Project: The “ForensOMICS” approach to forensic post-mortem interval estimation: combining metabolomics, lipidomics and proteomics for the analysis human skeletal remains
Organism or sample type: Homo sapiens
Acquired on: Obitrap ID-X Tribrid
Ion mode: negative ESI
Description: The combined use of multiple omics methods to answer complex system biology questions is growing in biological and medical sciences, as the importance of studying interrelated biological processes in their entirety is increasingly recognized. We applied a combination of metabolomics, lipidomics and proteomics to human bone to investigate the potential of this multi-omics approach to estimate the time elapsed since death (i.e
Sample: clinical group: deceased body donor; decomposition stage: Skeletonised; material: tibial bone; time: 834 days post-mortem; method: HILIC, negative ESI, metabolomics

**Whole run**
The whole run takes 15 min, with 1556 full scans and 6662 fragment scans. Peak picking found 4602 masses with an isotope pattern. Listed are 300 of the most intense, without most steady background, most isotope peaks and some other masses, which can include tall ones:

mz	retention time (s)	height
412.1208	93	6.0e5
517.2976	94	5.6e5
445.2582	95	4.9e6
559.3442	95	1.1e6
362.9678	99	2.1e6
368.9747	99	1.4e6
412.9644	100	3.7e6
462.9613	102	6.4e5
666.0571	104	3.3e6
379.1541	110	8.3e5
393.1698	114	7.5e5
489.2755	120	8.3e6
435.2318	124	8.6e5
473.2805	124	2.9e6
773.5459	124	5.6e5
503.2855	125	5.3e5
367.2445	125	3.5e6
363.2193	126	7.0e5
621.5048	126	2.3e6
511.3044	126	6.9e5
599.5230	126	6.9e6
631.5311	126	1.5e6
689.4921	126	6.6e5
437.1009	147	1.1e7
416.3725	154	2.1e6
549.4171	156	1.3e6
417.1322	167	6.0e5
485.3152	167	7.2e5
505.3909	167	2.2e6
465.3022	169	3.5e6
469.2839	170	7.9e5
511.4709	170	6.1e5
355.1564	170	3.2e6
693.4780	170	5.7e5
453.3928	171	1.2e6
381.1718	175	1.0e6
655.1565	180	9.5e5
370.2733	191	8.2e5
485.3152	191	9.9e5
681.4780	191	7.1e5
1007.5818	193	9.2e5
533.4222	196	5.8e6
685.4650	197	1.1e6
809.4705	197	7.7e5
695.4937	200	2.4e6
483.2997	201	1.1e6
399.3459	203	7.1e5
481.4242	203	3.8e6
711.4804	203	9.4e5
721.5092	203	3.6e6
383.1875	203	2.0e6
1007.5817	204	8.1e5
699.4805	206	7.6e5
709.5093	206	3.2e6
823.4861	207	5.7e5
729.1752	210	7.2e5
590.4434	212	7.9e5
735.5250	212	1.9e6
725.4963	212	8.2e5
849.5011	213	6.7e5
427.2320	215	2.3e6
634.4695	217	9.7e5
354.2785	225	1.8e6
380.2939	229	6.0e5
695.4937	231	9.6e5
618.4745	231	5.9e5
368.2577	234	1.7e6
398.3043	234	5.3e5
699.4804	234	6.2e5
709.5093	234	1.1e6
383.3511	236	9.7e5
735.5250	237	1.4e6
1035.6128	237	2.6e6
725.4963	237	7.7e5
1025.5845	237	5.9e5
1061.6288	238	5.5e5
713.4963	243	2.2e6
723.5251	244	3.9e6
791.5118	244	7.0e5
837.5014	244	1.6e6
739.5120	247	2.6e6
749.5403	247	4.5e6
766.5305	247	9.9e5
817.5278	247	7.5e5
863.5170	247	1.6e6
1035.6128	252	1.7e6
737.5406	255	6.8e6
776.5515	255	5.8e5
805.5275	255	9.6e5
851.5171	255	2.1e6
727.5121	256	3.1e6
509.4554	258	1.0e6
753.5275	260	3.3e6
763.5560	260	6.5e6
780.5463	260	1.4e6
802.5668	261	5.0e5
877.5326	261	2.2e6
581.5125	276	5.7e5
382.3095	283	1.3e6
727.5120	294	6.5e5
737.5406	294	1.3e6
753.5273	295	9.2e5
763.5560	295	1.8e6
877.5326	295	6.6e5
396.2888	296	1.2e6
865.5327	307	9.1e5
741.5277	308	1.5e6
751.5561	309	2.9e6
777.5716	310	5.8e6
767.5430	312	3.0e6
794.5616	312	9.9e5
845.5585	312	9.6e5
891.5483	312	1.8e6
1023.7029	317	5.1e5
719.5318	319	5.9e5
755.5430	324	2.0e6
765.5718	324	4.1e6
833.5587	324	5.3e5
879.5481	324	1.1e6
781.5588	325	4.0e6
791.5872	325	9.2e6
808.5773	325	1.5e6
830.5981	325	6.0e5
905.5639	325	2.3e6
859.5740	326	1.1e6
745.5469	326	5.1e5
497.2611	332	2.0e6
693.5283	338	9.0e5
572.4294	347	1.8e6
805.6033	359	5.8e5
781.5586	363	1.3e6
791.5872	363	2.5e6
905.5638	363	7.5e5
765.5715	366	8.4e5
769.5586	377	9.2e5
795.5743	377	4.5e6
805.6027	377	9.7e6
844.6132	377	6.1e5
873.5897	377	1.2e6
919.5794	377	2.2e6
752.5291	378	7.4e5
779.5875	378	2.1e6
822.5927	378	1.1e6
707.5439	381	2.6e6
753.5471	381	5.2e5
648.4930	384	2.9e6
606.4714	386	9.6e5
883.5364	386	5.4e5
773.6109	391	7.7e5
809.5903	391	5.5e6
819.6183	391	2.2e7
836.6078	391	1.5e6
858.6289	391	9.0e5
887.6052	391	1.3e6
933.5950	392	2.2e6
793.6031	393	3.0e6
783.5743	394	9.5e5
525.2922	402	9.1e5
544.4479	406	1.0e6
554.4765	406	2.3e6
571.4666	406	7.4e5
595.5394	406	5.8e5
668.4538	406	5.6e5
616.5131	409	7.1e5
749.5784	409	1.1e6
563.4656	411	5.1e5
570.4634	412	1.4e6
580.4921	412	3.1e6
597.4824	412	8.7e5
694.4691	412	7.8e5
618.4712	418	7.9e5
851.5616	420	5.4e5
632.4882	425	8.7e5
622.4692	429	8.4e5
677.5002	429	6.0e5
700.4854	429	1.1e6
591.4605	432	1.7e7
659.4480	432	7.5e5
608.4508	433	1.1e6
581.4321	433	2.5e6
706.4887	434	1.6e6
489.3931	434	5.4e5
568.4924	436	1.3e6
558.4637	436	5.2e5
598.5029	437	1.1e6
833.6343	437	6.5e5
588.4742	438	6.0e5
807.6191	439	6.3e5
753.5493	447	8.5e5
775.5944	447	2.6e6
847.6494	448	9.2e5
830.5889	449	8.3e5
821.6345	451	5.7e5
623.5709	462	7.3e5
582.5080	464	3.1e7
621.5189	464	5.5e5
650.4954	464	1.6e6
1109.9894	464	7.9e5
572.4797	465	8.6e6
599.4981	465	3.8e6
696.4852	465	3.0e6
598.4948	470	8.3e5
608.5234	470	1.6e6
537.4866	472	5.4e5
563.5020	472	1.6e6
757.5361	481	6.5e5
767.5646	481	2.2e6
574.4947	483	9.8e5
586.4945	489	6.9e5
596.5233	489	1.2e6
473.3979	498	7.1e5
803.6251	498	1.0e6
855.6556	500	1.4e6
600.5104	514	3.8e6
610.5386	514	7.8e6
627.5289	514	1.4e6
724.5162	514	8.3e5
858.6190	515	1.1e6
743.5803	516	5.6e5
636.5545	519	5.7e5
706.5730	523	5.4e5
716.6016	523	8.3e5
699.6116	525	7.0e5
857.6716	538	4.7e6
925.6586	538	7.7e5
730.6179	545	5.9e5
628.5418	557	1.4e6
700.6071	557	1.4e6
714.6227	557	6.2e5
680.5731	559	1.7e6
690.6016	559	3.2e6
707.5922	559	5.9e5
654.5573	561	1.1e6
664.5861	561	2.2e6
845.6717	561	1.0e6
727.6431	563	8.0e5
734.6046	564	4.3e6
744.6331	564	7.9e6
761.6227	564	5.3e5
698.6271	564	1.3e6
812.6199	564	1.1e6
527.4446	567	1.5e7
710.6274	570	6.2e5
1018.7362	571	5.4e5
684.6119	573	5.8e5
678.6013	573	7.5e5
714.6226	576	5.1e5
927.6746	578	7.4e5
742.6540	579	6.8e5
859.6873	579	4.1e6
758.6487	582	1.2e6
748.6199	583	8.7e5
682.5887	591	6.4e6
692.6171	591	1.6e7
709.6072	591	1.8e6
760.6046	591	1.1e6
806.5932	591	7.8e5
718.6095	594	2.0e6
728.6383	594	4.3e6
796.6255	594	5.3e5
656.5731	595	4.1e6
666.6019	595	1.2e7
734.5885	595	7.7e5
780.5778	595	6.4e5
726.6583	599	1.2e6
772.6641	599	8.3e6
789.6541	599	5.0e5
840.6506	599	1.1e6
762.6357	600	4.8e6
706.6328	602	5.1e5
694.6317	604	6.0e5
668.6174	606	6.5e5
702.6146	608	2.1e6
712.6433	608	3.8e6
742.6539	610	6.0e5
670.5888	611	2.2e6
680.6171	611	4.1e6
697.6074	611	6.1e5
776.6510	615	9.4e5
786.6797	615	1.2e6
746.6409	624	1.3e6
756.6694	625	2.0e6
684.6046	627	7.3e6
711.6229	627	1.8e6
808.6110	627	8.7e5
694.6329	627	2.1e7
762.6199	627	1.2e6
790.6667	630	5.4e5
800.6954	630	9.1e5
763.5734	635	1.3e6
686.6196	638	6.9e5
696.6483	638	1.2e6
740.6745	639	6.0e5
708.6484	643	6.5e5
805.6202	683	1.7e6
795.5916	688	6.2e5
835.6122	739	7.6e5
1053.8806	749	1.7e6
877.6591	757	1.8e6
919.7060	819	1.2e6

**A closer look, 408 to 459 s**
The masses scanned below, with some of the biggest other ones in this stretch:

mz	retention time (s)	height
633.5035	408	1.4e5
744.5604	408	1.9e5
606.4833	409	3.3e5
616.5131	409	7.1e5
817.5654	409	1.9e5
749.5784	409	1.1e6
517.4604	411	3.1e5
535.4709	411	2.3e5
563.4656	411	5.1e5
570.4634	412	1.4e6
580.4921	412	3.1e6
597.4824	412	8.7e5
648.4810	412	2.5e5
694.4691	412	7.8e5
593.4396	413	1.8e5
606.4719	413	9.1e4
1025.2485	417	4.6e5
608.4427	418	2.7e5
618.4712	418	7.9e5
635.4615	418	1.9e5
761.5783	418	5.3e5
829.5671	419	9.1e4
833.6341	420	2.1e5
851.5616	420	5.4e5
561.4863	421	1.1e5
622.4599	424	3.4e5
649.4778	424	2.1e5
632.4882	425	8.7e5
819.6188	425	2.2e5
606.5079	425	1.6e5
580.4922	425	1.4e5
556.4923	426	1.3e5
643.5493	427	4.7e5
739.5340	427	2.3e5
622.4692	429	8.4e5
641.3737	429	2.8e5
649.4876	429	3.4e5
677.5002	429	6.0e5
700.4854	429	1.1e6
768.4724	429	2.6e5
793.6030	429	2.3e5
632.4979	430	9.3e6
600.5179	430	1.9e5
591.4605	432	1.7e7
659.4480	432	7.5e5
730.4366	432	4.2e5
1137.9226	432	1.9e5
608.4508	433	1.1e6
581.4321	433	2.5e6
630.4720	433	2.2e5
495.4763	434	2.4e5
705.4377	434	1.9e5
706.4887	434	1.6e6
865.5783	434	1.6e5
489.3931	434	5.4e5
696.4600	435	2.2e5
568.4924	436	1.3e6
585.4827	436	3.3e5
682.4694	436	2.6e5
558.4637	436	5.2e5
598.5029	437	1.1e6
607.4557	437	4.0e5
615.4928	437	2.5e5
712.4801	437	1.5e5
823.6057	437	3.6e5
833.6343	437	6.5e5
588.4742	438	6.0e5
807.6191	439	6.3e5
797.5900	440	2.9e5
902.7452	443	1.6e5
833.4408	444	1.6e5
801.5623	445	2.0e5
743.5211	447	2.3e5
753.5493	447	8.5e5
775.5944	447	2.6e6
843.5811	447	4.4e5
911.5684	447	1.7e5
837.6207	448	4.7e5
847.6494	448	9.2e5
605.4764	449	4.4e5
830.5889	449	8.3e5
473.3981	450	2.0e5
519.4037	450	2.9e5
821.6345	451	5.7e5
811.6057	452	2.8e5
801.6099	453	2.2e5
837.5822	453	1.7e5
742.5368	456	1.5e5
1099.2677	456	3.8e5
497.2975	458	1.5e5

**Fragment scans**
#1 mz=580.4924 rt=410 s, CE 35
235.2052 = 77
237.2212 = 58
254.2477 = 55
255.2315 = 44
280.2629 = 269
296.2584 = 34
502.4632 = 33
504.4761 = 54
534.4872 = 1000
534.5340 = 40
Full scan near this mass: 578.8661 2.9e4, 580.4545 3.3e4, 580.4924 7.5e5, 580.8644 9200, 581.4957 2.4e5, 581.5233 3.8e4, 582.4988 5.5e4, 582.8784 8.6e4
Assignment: Ion formula C35H66NO5-; adduct and structure open. (p = 1.00). Class: Fatty Acyls.
Annotated peaks:
235.2052: C16H27O-
237.2212: C16H29O-
254.2477: C16H32NO-
255.2315: C16H31O2-
280.2629: C18H34NO-
504.4761: C33H62NO2- (loss of C2H4O3)
534.4872: C34H64NO3- (loss of CH2O2)

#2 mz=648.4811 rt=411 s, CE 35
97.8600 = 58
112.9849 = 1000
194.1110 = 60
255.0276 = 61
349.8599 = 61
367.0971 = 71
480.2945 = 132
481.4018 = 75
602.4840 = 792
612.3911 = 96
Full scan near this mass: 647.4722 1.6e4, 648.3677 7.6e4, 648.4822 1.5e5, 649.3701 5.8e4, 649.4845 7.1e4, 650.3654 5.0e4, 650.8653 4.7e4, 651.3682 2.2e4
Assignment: Appears at about the same time as scan 1, and the two masses fit one molecule, C34H65NO3, as [M+HCOO]- there and [M+HCOO+HCOONa]- here. That would make the ion C36H67NNaO7-.
Annotated peaks:
112.9849: C2H2NaO4-
480.2945: C24H43NNaO7- (loss of C12H24)

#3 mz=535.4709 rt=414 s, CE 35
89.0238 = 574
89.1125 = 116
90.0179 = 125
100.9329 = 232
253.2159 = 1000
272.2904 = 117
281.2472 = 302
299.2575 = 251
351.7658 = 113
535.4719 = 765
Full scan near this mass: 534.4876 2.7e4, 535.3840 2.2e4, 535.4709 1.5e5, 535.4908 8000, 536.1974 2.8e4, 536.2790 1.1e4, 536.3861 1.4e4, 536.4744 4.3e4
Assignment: Tentative composition C34H63O4-. A better scan would help confirm this. (p = 0.73).
Annotated peaks:
89.0238: C3H5O3-
253.2159: C16H29O2-
281.2472: C18H33O2-
299.2575: C18H35O3-
535.4719: C34H63O4- precursor

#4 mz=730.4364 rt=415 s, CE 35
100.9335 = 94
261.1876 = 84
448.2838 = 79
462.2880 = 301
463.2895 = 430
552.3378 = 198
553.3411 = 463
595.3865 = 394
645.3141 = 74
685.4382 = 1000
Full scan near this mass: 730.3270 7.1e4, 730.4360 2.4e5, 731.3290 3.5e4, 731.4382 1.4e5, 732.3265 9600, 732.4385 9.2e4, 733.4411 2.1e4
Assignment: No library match. Candidate ion formulas, none certain: C37H64NO13-, score 0.50.

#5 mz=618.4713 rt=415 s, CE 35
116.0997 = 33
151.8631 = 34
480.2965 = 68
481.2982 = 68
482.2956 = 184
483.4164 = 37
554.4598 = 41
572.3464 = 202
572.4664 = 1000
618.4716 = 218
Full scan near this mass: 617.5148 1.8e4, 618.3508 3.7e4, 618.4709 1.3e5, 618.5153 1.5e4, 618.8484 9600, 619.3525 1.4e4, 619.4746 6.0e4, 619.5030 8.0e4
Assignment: Ion formula C37H64NO6-; adduct and structure open. (p = 0.96).
Annotated peaks:
554.4598: C36H60NO3- (loss of CH2O2 + H2O)
572.4664: C36H62NO4- (loss of CH2O2)
618.4716: C37H64NO6- precursor

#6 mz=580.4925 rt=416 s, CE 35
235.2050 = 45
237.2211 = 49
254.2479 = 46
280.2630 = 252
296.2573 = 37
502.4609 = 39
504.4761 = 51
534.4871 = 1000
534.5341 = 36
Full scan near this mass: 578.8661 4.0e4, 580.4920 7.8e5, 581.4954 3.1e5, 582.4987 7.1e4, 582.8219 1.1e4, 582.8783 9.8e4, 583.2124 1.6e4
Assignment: Ion formula C35H66NO5-; adduct and structure open. (p = 1.00). Class: Fatty Acyls.
Annotated peaks:
235.2050: C16H27O-
237.2211: C16H29O-
254.2479: C16H32NO-
280.2630: C18H34NO-
504.4761: C33H62NO2- (loss of C2H4O3)
534.4871: C34H64NO3- (loss of CH2O2)

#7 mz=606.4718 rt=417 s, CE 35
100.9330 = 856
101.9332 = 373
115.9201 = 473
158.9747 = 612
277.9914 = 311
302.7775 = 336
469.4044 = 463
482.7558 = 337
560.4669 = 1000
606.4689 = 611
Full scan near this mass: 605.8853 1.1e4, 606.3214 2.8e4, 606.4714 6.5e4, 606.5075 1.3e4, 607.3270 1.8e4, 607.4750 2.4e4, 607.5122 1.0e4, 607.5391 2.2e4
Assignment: Ion formula C36H64NO6-; adduct and structure open. A better scan would help confirm this. Some main peaks are unassigned, so the spectrum may be mixed.

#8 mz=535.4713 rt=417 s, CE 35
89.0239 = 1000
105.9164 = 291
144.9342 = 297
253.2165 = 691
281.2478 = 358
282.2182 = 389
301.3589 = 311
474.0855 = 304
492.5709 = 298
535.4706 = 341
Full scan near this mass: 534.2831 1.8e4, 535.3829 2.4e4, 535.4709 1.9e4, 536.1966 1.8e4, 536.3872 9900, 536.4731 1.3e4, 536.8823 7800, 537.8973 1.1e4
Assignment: Tentative composition C34H63O4-. (p = 0.52) The spectrum may be mixed.
Possible structures for C34H64O4 [M-H]- (probability):
0.13 2-[(Z)-hexadec-9-enoyl]oxyoctadecanoic acid, CCCCCCC=CCCCCCCCC(=O)OC(CCCCCCCCCCCCCCCC)C(=O)O
0.04 3-[(Z)-octadec-9-enoyl]oxyhexadecanoic acid, CCCCCCCCC=CCCCCCCCC(=O)OC(CCCCCCCCCCCCC)CC(=O)O
0.04 3-[(Z)-hexadec-9-enoyl]oxyoctadecanoic acid, CCCCCCC=CCCCCCCCC(=O)OC(CCCCCCCCCCCCCCC)CC(=O)O
0.79 something else
Annotated peaks:
89.0239: C3H5O3-
253.2165: C16H29O2-
281.2478: C18H33O2-
535.4706: C34H63O4- precursor

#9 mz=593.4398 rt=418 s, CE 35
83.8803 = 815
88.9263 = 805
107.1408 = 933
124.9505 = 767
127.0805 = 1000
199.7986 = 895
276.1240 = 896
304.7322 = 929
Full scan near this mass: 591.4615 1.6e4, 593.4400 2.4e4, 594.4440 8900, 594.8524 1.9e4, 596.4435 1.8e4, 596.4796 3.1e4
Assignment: Tentative composition C35H61O7-. A better scan would help confirm this. Some main peaks are unassigned, so the spectrum may be mixed.

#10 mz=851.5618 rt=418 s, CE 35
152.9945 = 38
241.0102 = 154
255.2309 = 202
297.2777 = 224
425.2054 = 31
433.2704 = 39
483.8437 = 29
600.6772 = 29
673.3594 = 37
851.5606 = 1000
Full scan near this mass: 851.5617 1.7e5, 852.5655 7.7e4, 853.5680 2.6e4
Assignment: The fragments point to phosphatidylinositol: PI 16:0_19:0, C44H85O13P, [M-H]-. Branching and the place of the chain on the backbone are not determined.
Annotated peaks:
152.9945: C3H6O5P-
241.0102: C6H10O8P-
255.2309: C16H31O2-
297.2777: C19H37O2-
851.5606: C44H84O13P- precursor

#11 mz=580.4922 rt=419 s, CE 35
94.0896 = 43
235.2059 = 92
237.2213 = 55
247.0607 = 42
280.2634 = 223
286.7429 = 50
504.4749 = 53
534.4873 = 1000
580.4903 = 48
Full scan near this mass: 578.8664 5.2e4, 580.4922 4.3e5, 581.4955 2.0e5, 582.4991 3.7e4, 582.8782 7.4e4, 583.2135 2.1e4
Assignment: Ion formula C35H66NO5-; adduct and structure open. (p = 1.00). Class: Fatty Acyls.
Annotated peaks:
235.2059: C16H27O-
237.2213: C16H29O-
280.2634: C18H34NO-
504.4749: C33H62NO2- (loss of C2H4O3)
534.4873: C34H64NO3- (loss of CH2O2)
580.4903: C35H66NO5- precursor

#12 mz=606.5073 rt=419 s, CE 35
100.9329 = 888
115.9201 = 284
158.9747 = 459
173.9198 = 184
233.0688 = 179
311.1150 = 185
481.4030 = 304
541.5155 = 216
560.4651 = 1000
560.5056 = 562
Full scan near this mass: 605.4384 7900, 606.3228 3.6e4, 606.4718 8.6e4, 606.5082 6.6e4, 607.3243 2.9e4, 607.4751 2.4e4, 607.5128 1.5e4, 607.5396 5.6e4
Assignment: Tentative composition C37H68NO5-. Some main peaks are unassigned, so the spectrum may be mixed. The spectrum may be mixed.

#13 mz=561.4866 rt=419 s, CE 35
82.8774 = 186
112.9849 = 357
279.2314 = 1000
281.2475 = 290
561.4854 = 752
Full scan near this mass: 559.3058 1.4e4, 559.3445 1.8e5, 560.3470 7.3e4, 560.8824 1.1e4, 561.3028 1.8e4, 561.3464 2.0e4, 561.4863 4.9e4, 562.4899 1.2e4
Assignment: Ion formula C36H65O4-; adduct and structure open. (p = 1.00). Class: Fatty Acyls.
Annotated peaks:
279.2314: C18H31O2-
281.2475: C18H33O2-
561.4854: C36H65O4- precursor

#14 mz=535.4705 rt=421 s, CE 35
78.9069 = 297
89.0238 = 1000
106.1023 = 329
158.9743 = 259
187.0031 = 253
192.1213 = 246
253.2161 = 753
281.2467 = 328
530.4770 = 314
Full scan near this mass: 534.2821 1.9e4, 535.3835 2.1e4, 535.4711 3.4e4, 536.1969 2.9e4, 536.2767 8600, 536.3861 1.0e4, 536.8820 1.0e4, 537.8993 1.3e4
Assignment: Tentative composition C34H63O4-. (p = 0.69).
Annotated peaks:
89.0238: C3H5O3-
253.2161: C16H29O2-
281.2467: C18H33O2-

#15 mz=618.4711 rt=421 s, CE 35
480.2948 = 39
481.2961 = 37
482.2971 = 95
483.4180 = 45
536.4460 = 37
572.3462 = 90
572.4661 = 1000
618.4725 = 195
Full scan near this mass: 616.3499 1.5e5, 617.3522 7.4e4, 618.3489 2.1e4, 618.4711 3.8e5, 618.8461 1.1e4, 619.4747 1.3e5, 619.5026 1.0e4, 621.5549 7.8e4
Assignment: Ion formula C37H64NO6-; adduct and structure open. (p = 0.96).
Annotated peaks:
483.4180: C33H55O2- (loss of C4H9NO4)
572.4661: C36H62NO4- (loss of CH2O2)
618.4725: C37H64NO6- precursor

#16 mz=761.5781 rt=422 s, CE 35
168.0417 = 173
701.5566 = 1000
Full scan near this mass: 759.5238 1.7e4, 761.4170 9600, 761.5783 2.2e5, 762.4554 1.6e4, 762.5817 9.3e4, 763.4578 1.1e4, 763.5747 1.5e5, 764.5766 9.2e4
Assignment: [M+HCOO]- of SM 35:1;O2, C40H81N2O6P (rule-based lipid annotation).
Annotated peaks:
168.0417: C4H11NO4P-
701.5566: C39H78N2O6P- (loss of C2H4O2)

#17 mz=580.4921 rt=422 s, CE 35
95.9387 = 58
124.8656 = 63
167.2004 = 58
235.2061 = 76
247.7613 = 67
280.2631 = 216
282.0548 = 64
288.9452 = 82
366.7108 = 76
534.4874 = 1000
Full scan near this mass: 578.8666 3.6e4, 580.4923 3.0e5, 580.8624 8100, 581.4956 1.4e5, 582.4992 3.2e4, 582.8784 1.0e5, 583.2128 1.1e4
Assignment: Ion formula C35H66NO5-; adduct and structure open. (p = 1.00).
Annotated peaks:
235.2061: C16H27O-
280.2631: C18H34NO-
534.4874: C34H64NO3- (loss of CH2O2)

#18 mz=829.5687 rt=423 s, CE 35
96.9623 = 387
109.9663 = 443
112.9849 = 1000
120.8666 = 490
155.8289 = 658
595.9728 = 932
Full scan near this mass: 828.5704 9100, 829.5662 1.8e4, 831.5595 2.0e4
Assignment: Elutes with scan 16, and together they fit one molecule, C40H81N2O6P, as [M+HCOO]- there and [M+HCOO+HCOONa]- here. So this ion is probably C42H83N2NaO10P-.

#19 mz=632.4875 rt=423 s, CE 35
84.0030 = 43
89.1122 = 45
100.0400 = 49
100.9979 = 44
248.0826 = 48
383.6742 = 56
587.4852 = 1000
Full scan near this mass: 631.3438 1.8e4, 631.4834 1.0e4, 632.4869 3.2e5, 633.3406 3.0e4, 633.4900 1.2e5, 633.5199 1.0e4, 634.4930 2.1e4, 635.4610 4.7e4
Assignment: Ion formula C38H66NO6-; adduct and structure open. A better scan would help confirm this. (p = 0.97).
Annotated peaks:
100.0400: C4H6NO2-

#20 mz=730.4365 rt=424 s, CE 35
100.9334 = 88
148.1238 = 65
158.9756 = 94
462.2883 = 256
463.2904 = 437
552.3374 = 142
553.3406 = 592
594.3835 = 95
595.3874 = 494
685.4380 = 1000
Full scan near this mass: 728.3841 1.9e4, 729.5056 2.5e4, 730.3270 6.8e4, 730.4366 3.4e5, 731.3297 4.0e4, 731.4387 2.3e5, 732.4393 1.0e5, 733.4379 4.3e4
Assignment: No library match. Candidate ion formulas, none certain: C37H64NO13-, score 0.47.

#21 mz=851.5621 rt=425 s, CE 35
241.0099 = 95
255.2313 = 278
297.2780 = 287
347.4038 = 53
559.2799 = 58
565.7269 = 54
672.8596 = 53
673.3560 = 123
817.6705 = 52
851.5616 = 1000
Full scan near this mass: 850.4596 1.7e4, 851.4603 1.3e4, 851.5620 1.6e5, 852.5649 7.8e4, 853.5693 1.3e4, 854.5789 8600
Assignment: Lipid: PI 16:0_19:0 (C44H85O13P, [M-H]-).
Annotated peaks:
241.0099: C6H10O8P-
255.2313: C16H31O2-
297.2780: C19H37O2-
851.5616: C44H84O13P- precursor

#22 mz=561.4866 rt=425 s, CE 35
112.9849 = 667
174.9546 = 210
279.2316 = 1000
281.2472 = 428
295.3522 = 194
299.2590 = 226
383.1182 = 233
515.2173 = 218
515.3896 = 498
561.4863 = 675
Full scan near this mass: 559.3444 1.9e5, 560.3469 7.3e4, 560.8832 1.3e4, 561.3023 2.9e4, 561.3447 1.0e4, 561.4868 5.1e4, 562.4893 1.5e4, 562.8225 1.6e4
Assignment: Likely 12-[(9Z,12Z)-octadeca-9,12-dienoyl]oxyoctadecanoic acid, CCCCCC=CCC=CCCCCCCCC(=O)OC(CCCCCC)CCCCCCCCCCC(=O)O or a close isomer (C36H66O4, [M-H]-). Some main peaks are unassigned, so the spectrum may be mixed. The spectrum may be mixed.

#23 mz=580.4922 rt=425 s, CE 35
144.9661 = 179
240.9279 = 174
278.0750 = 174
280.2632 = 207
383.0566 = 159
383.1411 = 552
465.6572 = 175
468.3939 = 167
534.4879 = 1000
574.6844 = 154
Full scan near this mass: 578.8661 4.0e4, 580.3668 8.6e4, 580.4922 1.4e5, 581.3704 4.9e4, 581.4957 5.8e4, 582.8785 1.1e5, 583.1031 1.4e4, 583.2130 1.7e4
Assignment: Tentative composition C35H66NO5-.

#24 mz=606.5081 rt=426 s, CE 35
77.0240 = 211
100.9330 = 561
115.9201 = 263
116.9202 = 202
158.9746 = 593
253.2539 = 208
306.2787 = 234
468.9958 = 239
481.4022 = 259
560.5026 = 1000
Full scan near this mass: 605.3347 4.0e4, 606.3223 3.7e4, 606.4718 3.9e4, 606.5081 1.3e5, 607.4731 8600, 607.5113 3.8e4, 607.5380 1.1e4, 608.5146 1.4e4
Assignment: Ion formula C37H68NO5-; adduct and structure open.

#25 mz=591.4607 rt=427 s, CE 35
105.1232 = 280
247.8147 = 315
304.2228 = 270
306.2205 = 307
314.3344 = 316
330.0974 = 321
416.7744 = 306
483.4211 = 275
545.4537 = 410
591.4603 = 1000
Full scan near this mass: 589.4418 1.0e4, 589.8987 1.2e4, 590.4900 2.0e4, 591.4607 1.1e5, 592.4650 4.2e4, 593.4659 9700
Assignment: Tentative composition C36H63O6-.

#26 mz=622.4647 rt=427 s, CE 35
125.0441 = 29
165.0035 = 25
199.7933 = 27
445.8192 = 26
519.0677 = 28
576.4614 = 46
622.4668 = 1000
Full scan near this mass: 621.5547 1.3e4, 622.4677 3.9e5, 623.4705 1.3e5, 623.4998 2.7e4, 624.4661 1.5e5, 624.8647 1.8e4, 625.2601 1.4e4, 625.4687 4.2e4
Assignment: Tentative composition C36H64NO7-. (p = 0.52).
Annotated peaks:
125.0441: C3H9O5-
165.0035: C4H5O7-
576.4614: C35H62NO5- (loss of CH2O2)
622.4668: C36H64NO7- precursor

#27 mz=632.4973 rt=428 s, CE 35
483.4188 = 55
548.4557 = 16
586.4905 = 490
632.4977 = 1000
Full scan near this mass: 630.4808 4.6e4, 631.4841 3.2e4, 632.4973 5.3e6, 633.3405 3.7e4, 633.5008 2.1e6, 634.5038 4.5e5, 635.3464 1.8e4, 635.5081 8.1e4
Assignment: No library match. Candidate ion formulas, none certain: C37H66N3O5-, score 0.32. Losses from the precursor: CH2O2 to 586.4905.

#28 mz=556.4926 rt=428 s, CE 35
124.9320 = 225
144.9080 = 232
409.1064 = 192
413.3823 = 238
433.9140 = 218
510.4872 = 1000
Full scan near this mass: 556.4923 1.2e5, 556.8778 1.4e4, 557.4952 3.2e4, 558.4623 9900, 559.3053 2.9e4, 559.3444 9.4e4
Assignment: Tentative composition C33H66NO5-. (p = 0.65).
Annotated peaks:
510.4872: C32H64NO3- (loss of CH2O2)

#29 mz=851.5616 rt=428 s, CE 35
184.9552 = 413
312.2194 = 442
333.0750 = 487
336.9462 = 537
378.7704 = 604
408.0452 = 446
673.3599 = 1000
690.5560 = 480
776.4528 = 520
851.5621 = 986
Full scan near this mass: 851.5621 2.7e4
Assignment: Tentative composition C44H84O13P-. A better scan would help confirm this. Some main peaks are unassigned, so the spectrum may be mixed.

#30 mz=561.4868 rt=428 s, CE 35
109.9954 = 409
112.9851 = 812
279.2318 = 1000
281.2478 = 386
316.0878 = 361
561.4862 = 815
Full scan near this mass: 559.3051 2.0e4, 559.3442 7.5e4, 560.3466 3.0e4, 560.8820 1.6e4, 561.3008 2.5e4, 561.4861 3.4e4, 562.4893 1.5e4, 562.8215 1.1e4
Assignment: Tentative composition C36H65O4-. The spectrum may be mixed.

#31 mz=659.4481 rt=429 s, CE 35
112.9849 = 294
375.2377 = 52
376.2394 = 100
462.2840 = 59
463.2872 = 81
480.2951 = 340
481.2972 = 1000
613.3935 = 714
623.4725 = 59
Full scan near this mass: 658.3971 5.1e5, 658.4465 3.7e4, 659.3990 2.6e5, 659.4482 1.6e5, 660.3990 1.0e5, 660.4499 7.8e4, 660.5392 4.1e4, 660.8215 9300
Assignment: Comes out with scan 25, and together they fit one molecule, C35H62O4, as [M+HCOO]- there and [M+HCOO+HCOONa]- here. The ion is then C37H64NaO8-.

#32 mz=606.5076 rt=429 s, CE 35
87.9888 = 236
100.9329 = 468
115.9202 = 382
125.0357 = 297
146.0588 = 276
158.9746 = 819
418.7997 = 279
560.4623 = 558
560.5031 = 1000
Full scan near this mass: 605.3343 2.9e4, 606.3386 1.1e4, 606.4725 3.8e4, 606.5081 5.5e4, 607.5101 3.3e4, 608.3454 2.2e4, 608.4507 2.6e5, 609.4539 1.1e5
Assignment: Ion formula C37H68NO5-; adduct and structure open. Some main peaks are unassigned, so the spectrum may be mixed.

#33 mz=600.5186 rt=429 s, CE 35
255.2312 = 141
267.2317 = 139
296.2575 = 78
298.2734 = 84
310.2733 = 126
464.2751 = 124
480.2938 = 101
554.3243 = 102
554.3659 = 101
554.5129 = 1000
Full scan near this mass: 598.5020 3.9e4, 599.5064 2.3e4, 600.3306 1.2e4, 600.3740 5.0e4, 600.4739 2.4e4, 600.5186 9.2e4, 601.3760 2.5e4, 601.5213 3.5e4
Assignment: Ion formula C35H70NO6-; adduct and structure open. (p = 1.00). Class: Sphingolipids.
Annotated peaks:
255.2312: C16H31O2-
267.2317: C17H31O2-
296.2575: C18H34NO2-
298.2734: C18H36NO2-
310.2733: C19H36NO2-
554.5129: C34H68NO4- (loss of CH2O2)

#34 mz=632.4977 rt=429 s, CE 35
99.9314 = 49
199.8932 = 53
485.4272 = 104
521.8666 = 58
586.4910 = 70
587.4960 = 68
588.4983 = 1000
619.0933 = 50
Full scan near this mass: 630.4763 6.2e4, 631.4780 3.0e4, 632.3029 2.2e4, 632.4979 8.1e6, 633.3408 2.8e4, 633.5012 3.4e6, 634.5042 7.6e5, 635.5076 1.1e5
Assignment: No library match. Candidate ion formulas, none certain: C37H66N3O5-, score 0.19.

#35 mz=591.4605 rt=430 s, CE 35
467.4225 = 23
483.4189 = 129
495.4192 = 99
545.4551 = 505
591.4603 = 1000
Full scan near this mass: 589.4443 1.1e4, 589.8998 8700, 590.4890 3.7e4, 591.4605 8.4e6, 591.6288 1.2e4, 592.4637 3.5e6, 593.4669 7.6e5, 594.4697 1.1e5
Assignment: Ion formula C36H63O6-; adduct and structure open. (p = 1.00). Class: Prenol lipids.
Annotated peaks:
467.4225: C33H55O- (loss of C3H8O5)
483.4189: C33H55O2- (loss of C3H8O4)
495.4192: C34H55O2-
545.4551: C35H61O4- (loss of CH2O2)
591.4603: C36H63O6- precursor

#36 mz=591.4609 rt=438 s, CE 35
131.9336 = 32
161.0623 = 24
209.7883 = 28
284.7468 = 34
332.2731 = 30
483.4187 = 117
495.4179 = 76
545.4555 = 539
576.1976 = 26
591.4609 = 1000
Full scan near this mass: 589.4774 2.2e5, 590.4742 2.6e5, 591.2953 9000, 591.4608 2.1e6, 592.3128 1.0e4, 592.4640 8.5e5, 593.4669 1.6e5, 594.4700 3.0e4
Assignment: Ion formula C36H63O6-; adduct and structure open. (p = 1.00). Class: Prenol lipids.
Annotated peaks:
483.4187: C33H55O2- (loss of C3H8O4)
495.4179: C34H55O2-
545.4555: C35H61O4- (loss of CH2O2)
591.4609: C36H63O6- precursor

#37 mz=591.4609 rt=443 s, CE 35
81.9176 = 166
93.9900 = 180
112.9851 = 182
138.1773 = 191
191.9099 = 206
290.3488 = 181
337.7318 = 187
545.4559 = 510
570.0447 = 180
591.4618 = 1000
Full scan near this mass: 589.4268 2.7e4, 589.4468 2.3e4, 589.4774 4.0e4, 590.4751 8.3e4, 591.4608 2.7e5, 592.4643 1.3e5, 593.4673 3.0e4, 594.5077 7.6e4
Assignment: Tentative composition C36H63O6-.

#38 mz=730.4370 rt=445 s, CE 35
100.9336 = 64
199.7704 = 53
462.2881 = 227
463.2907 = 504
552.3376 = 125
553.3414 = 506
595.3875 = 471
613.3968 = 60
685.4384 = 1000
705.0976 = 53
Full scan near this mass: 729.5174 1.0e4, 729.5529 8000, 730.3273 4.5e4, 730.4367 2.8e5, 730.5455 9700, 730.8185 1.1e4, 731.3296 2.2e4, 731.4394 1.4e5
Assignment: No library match. Candidate ion formulas, none certain: C37H64NO13-, score 0.27.

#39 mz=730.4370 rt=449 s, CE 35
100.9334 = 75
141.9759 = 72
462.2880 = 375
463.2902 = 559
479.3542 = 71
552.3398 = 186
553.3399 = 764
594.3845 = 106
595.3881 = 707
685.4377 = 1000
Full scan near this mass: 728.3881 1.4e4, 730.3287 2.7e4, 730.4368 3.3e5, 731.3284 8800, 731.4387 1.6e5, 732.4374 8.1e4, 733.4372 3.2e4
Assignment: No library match. Candidate ion formulas, none certain: C37H64NO13-, score 0.19.

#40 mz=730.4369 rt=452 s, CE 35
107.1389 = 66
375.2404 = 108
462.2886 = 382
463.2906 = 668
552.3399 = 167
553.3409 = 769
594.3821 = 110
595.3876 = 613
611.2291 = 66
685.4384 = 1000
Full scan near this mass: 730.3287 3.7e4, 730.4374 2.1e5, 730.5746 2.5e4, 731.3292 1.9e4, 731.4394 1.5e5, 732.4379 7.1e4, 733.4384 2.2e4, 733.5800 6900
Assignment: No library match. Candidate ion formulas, none certain: C37H64NO13-, score 0.19.

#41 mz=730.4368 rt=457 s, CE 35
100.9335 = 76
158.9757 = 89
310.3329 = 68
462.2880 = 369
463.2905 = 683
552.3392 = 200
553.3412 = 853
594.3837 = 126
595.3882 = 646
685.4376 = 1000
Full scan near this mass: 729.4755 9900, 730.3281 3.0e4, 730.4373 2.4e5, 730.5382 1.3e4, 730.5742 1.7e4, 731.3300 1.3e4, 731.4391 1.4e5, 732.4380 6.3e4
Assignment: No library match. Candidate ion formulas, none certain: C37H64NO13-, score 0.49.

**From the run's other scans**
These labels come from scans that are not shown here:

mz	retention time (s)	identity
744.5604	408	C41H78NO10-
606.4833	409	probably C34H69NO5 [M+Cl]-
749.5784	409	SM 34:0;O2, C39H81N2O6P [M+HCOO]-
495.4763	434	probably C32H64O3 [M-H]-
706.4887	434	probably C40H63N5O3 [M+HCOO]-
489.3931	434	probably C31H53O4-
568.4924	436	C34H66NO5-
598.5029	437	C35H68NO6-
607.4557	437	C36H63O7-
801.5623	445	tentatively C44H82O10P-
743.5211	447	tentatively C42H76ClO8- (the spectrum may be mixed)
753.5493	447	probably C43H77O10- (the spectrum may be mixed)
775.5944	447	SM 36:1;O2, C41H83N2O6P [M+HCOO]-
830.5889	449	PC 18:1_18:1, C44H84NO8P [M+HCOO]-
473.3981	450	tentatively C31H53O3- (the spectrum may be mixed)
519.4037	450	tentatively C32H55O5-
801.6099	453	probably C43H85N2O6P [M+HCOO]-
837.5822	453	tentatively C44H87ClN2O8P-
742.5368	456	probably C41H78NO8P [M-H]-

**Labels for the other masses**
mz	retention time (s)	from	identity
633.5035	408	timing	probably [M+NO3]- of the molecule that gives 606.4833 (C34H69NO5)
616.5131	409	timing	probably [M+HCOO]- of the molecule that gives 606.4833 (C34H69NO5)
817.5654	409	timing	probably [M+HCOO+HCOONa]- of the molecule that gives 749.5784 (SM 34:0;O2)
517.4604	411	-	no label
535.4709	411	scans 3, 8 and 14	tentatively C34H63O4-
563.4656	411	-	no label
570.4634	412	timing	probably [M+Cl]- of the molecule that gives 580.4921 (C34H65NO3)
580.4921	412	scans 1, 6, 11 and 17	C35H66NO5-, which with 570.4634, 597.4824 and 648.4810 fits [M+HCOO]- of C34H65NO3
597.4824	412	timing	probably [M+NO3]- of the molecule that gives 580.4921 (C34H65NO3)
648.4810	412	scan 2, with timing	probably [M+HCOO+HCOONa]- of the molecule that gives 580.4921 (C34H65NO3)
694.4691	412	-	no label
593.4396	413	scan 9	tentatively C35H61O7- (the spectrum may be mixed)
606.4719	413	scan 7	probably C36H64NO6- (the spectrum may be mixed)
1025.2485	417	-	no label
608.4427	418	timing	probably [M+Cl]- of the molecule that gives 618.4712 (C36H63NO4)
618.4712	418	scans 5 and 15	C37H64NO6-, which with 608.4427 and 635.4615 fits [M+HCOO]- of C36H63NO4
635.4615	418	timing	probably [M+NO3]- of the molecule that gives 618.4712 (C36H63NO4)
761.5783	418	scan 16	SM 35:1;O2, C40H81N2O6P [M+HCOO]-
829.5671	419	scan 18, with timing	probably [M+HCOO+HCOONa]- of the molecule that gives 761.5783 (SM 35:1;O2)
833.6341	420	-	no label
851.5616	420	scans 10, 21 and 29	PI 16:0_19:0, C44H85O13P [M-H]-
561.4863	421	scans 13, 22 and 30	likely 12-[(9Z,12Z)-octadeca-9,12-dienoyl]oxyoctadecanoic acid or an isomer, C36H66O4 [M-H]- (the spectrum may be mixed)
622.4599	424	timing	probably [M+Cl]- of the molecule that gives 632.4882 (C37H65NO4)
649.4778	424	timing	probably [M+NO3]- of the molecule that gives 632.4882 (C37H65NO4)
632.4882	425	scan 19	probably C38H66NO6-, which with 622.4599 and 649.4778 fits [M+HCOO]- of C37H65NO4
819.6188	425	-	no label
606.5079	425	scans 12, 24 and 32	tentatively C37H68NO5- (the spectrum may be mixed)
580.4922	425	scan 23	tentatively C35H66NO5-
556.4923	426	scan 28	tentatively C33H66NO5-
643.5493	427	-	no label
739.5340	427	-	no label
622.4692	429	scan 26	tentatively C36H64NO7-
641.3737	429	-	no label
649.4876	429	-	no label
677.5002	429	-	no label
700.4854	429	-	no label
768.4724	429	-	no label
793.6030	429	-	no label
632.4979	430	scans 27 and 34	no label
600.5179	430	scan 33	C35H70NO6-
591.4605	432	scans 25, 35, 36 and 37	tentatively C36H63O6-, which with 581.4321, 608.4508 and 659.4480 fits [M+HCOO]- of C35H62O4
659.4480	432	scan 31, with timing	probably [M+HCOO+HCOONa]- of the molecule that gives 591.4605 (tentatively C35H62O4)
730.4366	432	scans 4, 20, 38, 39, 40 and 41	no label
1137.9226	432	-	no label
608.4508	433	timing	probably [M+NO3]- of the molecule that gives 591.4605 (tentatively C35H62O4)
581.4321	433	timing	probably [M+Cl]- of the molecule that gives 591.4605 (tentatively C35H62O4)
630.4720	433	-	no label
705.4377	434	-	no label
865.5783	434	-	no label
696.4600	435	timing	probably [M+Cl]- of the molecule that gives 706.4887 (C40H63N5O3)
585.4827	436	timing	probably [M+NO3]- of the molecule that gives 568.4924 (C33H65NO3)
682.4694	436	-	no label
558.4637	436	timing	probably [M+Cl]- of the molecule that gives 568.4924 (C33H65NO3)
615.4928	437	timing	probably [M+NO3]- of the molecule that gives 598.5029 (C34H67NO4)
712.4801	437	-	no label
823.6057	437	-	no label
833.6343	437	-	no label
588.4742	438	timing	probably [M+Cl]- of the molecule that gives 598.5029 (C34H67NO4)
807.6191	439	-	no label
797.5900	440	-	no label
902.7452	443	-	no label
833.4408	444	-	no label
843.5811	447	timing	probably [M+HCOO+HCOONa]- of the molecule that gives 775.5944 (SM 36:1;O2)
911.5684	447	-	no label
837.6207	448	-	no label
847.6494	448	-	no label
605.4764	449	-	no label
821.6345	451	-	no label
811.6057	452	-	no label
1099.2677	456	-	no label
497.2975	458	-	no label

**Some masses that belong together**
- At 409 s, 3 masses probably come from one molecule, C34H69NO5: 606.4833 [M+Cl]-, 616.5131 [M+HCOO]- and 633.5035 [M+NO3]-.
- At 409 s, 2 masses probably come from one molecule, SM 34:0;O2 (C39H81N2O6P): 749.5784 [M+HCOO]- and 817.5654 [M+HCOO+HCOONa]-.
- At 412 s, 4 masses probably come from one molecule, C34H65NO3: 580.4921 [M+HCOO]-, 570.4634 [M+Cl]-, 597.4824 [M+NO3]- and 648.4810 [M+HCOO+HCOONa]-.
- At 418 s, 2 masses probably come from one molecule, SM 35:1;O2 (C40H81N2O6P): 761.5783 [M+HCOO]- and 829.5671 [M+HCOO+HCOONa]-.
- At 418 s, 3 masses probably come from one molecule, C36H63NO4: 618.4712 [M+HCOO]-, 608.4427 [M+Cl]- and 635.4615 [M+NO3]-.
- At 425 s, 3 masses probably come from one molecule, C37H65NO4: 632.4882 [M+HCOO]-, 622.4599 [M+Cl]- and 649.4778 [M+NO3]-.
- At 432 s, 4 masses probably come from one molecule, C35H62O4: 591.4605 [M+HCOO]-, 581.4321 [M+Cl]-, 608.4508 [M+NO3]- and 659.4480 [M+HCOO+HCOONa]-.
- At 434 s, 2 masses probably come from one molecule, C40H63N5O3: 706.4887 [M+HCOO]- and 696.4600 [M+Cl]-.
- At 436 s, 3 masses probably come from one molecule, C33H65NO3: 568.4924 [M+HCOO]-, 558.4637 [M+Cl]- and 585.4827 [M+NO3]-.
- At 437 s, 3 masses probably come from one molecule, C34H67NO4: 598.5029 [M+HCOO]-, 588.4742 [M+Cl]- and 615.4928 [M+NO3]-.
- At 447 s, 2 masses probably come from one molecule, SM 36:1;O2 (C41H83N2O6P): 775.5944 [M+HCOO]- and 843.5811 [M+HCOO+HCOONa]-.